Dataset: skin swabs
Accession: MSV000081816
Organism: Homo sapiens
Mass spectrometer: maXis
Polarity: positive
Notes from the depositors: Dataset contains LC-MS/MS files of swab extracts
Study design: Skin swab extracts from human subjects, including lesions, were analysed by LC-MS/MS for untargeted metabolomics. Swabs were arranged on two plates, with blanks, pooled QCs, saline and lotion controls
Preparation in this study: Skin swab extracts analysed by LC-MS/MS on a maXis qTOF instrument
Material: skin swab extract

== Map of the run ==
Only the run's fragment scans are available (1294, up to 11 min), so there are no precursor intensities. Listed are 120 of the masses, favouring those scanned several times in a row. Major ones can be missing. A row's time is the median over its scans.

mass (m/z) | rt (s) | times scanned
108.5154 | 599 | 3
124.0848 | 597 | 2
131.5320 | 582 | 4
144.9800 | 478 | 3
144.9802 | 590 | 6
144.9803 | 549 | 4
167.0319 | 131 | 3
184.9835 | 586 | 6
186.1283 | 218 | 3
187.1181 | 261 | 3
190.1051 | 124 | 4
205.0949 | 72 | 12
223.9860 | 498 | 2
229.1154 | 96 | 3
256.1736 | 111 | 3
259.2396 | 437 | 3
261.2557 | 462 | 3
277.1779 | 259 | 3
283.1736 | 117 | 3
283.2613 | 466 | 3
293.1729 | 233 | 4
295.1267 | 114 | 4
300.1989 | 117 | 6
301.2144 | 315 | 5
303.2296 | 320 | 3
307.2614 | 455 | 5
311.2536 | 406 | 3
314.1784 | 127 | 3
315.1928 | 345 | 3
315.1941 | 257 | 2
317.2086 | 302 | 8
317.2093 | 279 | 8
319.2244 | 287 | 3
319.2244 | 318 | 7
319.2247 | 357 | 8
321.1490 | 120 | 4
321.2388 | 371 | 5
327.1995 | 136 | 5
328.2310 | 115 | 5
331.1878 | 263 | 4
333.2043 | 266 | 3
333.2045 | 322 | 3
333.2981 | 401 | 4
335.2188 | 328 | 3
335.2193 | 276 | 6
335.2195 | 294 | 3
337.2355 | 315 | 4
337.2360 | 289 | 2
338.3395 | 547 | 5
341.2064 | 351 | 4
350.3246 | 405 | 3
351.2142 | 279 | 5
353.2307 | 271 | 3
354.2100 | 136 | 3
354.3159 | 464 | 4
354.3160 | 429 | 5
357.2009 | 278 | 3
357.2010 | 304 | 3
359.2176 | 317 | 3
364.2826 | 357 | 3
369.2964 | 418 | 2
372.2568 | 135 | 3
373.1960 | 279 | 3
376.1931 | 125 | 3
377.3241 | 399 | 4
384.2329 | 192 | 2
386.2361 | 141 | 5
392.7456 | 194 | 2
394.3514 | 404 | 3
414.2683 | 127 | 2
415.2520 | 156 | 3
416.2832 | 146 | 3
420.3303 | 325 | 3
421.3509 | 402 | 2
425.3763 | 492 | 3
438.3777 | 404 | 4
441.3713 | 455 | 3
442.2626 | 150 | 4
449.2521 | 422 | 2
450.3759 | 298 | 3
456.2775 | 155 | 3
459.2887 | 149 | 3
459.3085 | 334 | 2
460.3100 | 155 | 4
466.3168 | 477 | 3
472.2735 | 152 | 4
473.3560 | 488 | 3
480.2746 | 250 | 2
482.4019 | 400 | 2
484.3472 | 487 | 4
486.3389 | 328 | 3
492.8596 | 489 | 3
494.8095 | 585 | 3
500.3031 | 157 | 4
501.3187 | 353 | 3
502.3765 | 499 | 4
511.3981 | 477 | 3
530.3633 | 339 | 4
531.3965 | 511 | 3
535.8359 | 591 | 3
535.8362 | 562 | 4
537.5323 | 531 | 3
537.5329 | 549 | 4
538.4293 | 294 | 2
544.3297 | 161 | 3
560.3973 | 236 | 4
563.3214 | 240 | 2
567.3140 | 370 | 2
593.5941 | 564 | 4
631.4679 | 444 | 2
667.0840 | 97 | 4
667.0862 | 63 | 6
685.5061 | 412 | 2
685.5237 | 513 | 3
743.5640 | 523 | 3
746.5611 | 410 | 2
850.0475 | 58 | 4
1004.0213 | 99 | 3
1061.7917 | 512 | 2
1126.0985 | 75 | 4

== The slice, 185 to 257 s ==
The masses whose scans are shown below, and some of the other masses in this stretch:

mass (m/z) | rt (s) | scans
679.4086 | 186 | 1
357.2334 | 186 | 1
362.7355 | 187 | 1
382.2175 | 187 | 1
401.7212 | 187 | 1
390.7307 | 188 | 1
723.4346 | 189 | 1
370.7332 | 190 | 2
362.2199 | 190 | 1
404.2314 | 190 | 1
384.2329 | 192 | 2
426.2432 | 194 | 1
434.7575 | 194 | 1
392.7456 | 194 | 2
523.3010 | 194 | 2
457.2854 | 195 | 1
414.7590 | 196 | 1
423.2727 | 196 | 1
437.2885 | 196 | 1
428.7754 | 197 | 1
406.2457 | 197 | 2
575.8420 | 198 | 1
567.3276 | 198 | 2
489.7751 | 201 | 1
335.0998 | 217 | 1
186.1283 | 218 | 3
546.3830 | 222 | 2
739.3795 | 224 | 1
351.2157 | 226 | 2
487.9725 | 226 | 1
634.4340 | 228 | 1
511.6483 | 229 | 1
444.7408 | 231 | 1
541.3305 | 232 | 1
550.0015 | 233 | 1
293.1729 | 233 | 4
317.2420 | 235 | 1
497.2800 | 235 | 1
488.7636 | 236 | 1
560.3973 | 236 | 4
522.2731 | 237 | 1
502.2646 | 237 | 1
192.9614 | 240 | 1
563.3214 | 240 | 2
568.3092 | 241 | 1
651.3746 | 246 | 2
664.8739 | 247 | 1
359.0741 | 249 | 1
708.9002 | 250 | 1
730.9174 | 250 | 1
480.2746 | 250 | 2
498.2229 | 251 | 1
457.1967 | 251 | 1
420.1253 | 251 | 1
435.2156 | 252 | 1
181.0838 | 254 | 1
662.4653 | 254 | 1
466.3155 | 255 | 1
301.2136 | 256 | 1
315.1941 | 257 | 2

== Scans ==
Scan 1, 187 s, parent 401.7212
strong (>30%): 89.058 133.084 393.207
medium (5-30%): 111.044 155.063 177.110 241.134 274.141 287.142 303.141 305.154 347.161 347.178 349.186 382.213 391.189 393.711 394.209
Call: Fragments with one fitting formula: 89.058 C4H9O2+. No formula scored well. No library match.

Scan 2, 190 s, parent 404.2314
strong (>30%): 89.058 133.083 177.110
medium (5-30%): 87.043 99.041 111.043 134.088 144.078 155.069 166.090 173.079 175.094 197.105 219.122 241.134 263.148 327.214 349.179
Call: Fragments with one fitting formula: 89.058 C4H9O2+, 87.043 C4H7O2+. No formula scored well. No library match.

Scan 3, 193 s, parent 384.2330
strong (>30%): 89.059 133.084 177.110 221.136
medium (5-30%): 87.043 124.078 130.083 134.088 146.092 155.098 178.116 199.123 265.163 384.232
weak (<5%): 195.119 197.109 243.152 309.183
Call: Best ion formula, uncertain: C18H35NNaO6+. This ion alone may not settle the call. Estimated probability 0.55.
Annotated peaks: 87.043 = C4H7O2+ | 89.059 = C4H9O2+ | 133.084 = C6H13O3+ | 146.092 = C8H13NNa+ | 177.110 = C8H17O4+ | 221.136 = C10H21O5+ | 265.163 = C12H25O6+ | 384.232 = precursor

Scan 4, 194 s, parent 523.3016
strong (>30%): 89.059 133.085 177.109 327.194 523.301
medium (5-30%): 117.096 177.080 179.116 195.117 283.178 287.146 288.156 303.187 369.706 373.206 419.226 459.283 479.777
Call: Losses from the precursor: CH2O2 + H2O to 459.283. Fragments with one fitting formula: 89.059 C4H9O2+. No formula scored well. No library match.

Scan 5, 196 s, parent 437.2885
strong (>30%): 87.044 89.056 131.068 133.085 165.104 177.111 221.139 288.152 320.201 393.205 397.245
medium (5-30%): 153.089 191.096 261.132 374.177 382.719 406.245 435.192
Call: Losses from the precursor: CH5N to 406.245. Fragments with one fitting formula: 87.044 C4H7O2+. No formula scored well. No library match.

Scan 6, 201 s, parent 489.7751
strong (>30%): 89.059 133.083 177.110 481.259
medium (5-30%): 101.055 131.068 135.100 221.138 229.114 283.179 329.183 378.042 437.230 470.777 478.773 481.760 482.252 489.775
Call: Fragments with one fitting formula: 135.100 C6H15O3+, 89.059 C4H9O2+. No formula scored well. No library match.

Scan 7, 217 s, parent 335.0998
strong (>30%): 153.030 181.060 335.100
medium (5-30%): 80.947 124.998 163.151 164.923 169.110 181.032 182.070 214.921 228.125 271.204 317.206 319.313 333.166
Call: Tentative formulas, best first: C12H20N2O7P+ 0.09. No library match.

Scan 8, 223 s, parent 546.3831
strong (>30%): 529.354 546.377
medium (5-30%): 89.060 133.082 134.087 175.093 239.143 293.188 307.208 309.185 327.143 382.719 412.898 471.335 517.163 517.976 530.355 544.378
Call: Losses from the precursor: NH3 to 529.354. Fragments with one fitting formula: 89.060 C4H9O2+. No formula scored well. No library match.

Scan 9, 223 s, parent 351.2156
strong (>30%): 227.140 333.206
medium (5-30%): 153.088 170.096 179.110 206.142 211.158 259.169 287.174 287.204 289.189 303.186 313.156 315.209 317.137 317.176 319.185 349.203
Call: Best ion formula, uncertain: C20H31O5+. Some main peaks are unassigned, so the spectrum may be mixed.

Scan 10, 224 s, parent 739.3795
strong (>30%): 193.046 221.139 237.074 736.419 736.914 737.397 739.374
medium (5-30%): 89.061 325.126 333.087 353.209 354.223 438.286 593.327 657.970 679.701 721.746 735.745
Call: Losses from the precursor: C6H10O4 to 593.327. Fragments with one fitting formula: 89.061 C4H9O2+. No formula scored well. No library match.

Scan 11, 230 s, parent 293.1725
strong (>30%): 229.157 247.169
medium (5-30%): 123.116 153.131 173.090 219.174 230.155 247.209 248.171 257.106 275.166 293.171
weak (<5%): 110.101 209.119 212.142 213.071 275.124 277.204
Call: Ion C17H25O4+, likely [M+H]+ of C17H24O4; structure open. Estimated probability 0.80.
Annotated peaks: 123.116 = C9H15+ | 219.174 = C15H23O+ (loss of C2H2O3) | 229.157 = C16H21O+ (loss of CH2O2 + H2O) | 247.169 = C16H23O2+ (loss of CH2O2) | 275.166 = C17H23O3+ (loss of H2O) | 293.171 = precursor

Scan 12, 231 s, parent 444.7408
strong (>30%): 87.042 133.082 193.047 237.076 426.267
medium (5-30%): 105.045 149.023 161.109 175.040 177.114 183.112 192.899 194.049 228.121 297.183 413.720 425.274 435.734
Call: Fragments with one fitting formula: 87.042 C4H7O2+. No formula scored well. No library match.

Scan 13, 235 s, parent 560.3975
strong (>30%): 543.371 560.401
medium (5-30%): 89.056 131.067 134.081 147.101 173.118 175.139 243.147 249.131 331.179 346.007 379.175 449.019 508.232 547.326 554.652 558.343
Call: Losses from the precursor: NH3 to 543.371. No formula scored well. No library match.

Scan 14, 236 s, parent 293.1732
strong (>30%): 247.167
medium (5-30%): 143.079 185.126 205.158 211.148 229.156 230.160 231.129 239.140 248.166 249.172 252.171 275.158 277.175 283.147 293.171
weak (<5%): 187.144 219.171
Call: Best ion formula, uncertain: C17H25O4+. Estimated probability 0.63.
Annotated peaks: 205.158 = C14H21O+ (loss of C3H4O3) | 211.148 = C16H19+ | 229.156 = C16H21O+ (loss of CH2O2 + H2O) | 239.140 = C17H19O+ (loss of 3 H2O) | 247.167 = C16H23O2+ (loss of CH2O2)

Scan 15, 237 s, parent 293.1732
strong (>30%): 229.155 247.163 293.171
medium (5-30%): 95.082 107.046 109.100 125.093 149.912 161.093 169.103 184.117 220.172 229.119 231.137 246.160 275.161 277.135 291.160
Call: Best ion formula, uncertain: C17H25O4+. A better scan would help confirm this. Some main peaks are unassigned, so the spectrum may be mixed.

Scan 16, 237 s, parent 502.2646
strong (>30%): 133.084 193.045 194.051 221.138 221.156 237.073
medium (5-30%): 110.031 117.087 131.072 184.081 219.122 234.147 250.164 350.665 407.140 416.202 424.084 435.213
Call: No formula scored well. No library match.

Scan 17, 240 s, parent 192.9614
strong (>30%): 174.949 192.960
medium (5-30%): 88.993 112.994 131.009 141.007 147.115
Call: Losses from the precursor: H2O to 174.949, HPO3 to 112.994. No formula scored well. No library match.

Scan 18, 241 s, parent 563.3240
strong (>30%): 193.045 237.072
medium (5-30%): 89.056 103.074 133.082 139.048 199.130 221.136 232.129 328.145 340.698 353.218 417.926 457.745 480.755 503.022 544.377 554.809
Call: Best ion formula, uncertain: C24H51O14+. A better scan would help confirm this. Some main peaks are unassigned, so the spectrum may be mixed.

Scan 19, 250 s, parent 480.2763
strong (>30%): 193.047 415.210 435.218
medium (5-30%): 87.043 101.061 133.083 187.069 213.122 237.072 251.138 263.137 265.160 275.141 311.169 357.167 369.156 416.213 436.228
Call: Losses from the precursor: C2H7N to 435.218. Fragments with one fitting formula: 87.043 C4H7O2+. No formula scored well. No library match.

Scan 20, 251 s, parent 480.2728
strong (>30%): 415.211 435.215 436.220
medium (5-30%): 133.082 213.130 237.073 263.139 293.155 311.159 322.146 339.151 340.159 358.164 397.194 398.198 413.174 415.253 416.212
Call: Losses from the precursor: C2H7N to 435.215. No formula scored well. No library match.

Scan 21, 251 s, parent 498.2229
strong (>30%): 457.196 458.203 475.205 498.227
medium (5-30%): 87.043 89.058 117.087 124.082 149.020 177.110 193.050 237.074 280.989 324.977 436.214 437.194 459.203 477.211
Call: Fragments with one fitting formula: 89.058 C4H9O2+, 87.043 C4H7O2+. No formula scored well. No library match.

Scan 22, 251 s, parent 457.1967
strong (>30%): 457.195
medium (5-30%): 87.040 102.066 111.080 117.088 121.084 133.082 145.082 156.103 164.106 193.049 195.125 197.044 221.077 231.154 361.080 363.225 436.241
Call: Best ion formula, uncertain: C24H31FNaO6+. This ion alone may not settle the call.

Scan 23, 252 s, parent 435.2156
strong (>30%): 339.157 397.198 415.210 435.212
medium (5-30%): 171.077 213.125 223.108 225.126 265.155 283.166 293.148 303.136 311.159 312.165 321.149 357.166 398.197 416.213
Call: [M+H]+ of C24H31FO6. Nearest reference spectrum Triamcinolone acetonide, CC1(C)OC2CC3C4CCC5=CC(=O)C=CC5(C)C4(F)C(O)CC3(C)C2(C(=O)CO)O1; the fit is partial, so an isomer is as likely. Ambiguous: CC1(C)OC2CC3C4CC=C5CC(=O)C=CC5(C)C4(F)C(O)CC3(C)C2(C(=O)CO)O1 fits too.
Annotated peaks: 213.125 = C15H17O+ | 357.166 = C21H25O5+ (loss of C3H7FO) | 415.210 = C24H31O6+ (loss of HF) | 435.212 = precursor

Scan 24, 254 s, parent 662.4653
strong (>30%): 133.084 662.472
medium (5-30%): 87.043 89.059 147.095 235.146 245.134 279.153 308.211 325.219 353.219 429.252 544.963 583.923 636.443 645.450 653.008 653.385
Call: Fragments with one fitting formula: 89.059 C4H9O2+, 87.043 C4H7O2+. No formula scored well. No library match.

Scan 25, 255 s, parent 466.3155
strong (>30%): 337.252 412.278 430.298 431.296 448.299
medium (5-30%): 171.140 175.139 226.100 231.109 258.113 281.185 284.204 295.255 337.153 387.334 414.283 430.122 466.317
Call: Composition C26H44NO6+; not identified further.

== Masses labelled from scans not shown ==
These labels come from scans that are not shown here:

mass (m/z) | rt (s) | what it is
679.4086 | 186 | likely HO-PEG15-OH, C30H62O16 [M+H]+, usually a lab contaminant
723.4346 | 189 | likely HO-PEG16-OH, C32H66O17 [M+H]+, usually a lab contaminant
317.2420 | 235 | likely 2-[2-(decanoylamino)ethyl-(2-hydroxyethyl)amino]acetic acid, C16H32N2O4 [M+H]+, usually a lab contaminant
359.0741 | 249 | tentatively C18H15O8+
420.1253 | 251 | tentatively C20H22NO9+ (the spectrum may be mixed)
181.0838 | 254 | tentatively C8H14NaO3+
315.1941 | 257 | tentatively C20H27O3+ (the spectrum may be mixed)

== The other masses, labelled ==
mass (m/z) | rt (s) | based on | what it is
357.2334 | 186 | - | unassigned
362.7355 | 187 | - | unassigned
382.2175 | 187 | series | probably an ethoxylated polymer, one of a series with steps of C2H4O
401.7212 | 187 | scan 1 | unassigned
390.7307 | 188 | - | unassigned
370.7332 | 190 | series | probably an ethoxylated polymer, one of a series with steps of C2H4O
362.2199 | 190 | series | probably an ethoxylated polymer, one of a series with steps of C2H4O
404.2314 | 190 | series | probably an ethoxylated polymer, one of a series with steps of C2H4O
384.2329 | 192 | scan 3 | tentatively C18H35NNaO6+, in a PEG-type series, so probably a contaminant
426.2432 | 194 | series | probably an ethoxylated polymer, one of a series with steps of C2H4O
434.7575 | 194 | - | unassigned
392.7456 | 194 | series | probably an ethoxylated polymer, one of a series with steps of C2H4O
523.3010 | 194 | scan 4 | unassigned
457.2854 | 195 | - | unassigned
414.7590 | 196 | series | probably an ethoxylated polymer, one of a series with steps of C2H4O
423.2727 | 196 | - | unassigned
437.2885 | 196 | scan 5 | unassigned
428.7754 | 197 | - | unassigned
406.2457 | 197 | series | probably an ethoxylated polymer, one of a series with steps of C2H4O
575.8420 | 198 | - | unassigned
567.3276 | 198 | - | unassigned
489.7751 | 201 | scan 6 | unassigned
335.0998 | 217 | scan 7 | unassigned
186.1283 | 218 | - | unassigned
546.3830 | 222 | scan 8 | unassigned
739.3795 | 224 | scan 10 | unassigned
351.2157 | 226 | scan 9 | tentatively C20H31O5+ (the spectrum may be mixed)
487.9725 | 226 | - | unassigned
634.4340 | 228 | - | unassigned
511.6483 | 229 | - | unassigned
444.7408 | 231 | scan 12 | unassigned
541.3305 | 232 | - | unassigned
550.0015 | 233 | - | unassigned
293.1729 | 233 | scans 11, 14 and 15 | probably C17H24O4 [M+H]+
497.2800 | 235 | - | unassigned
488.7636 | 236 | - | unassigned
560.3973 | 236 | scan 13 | unassigned
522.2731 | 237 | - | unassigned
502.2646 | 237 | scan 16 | unassigned
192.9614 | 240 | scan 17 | unassigned
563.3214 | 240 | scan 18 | tentatively C24H51O14+ (the spectrum may be mixed)
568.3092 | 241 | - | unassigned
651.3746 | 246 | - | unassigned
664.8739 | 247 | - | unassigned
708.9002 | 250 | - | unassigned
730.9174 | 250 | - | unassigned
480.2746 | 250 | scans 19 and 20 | unassigned
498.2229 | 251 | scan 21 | unassigned
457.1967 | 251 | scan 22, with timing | probably [M+Na]+ of the molecule that gives 435.2156 (tentatively Triamcinolone acetonide or an isomer)
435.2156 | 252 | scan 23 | tentatively Triamcinolone acetonide or an isomer, C24H31FO6 [M+H]+
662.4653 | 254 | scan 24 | unassigned
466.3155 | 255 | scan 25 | probably C26H44NO6+
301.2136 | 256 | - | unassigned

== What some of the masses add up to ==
- At 252 s, 2 masses probably come from one molecule, tentatively Triamcinolone acetonide or an isomer (C24H31FO6): 435.2156 [M+H]+ and 457.1967 [M+Na]+.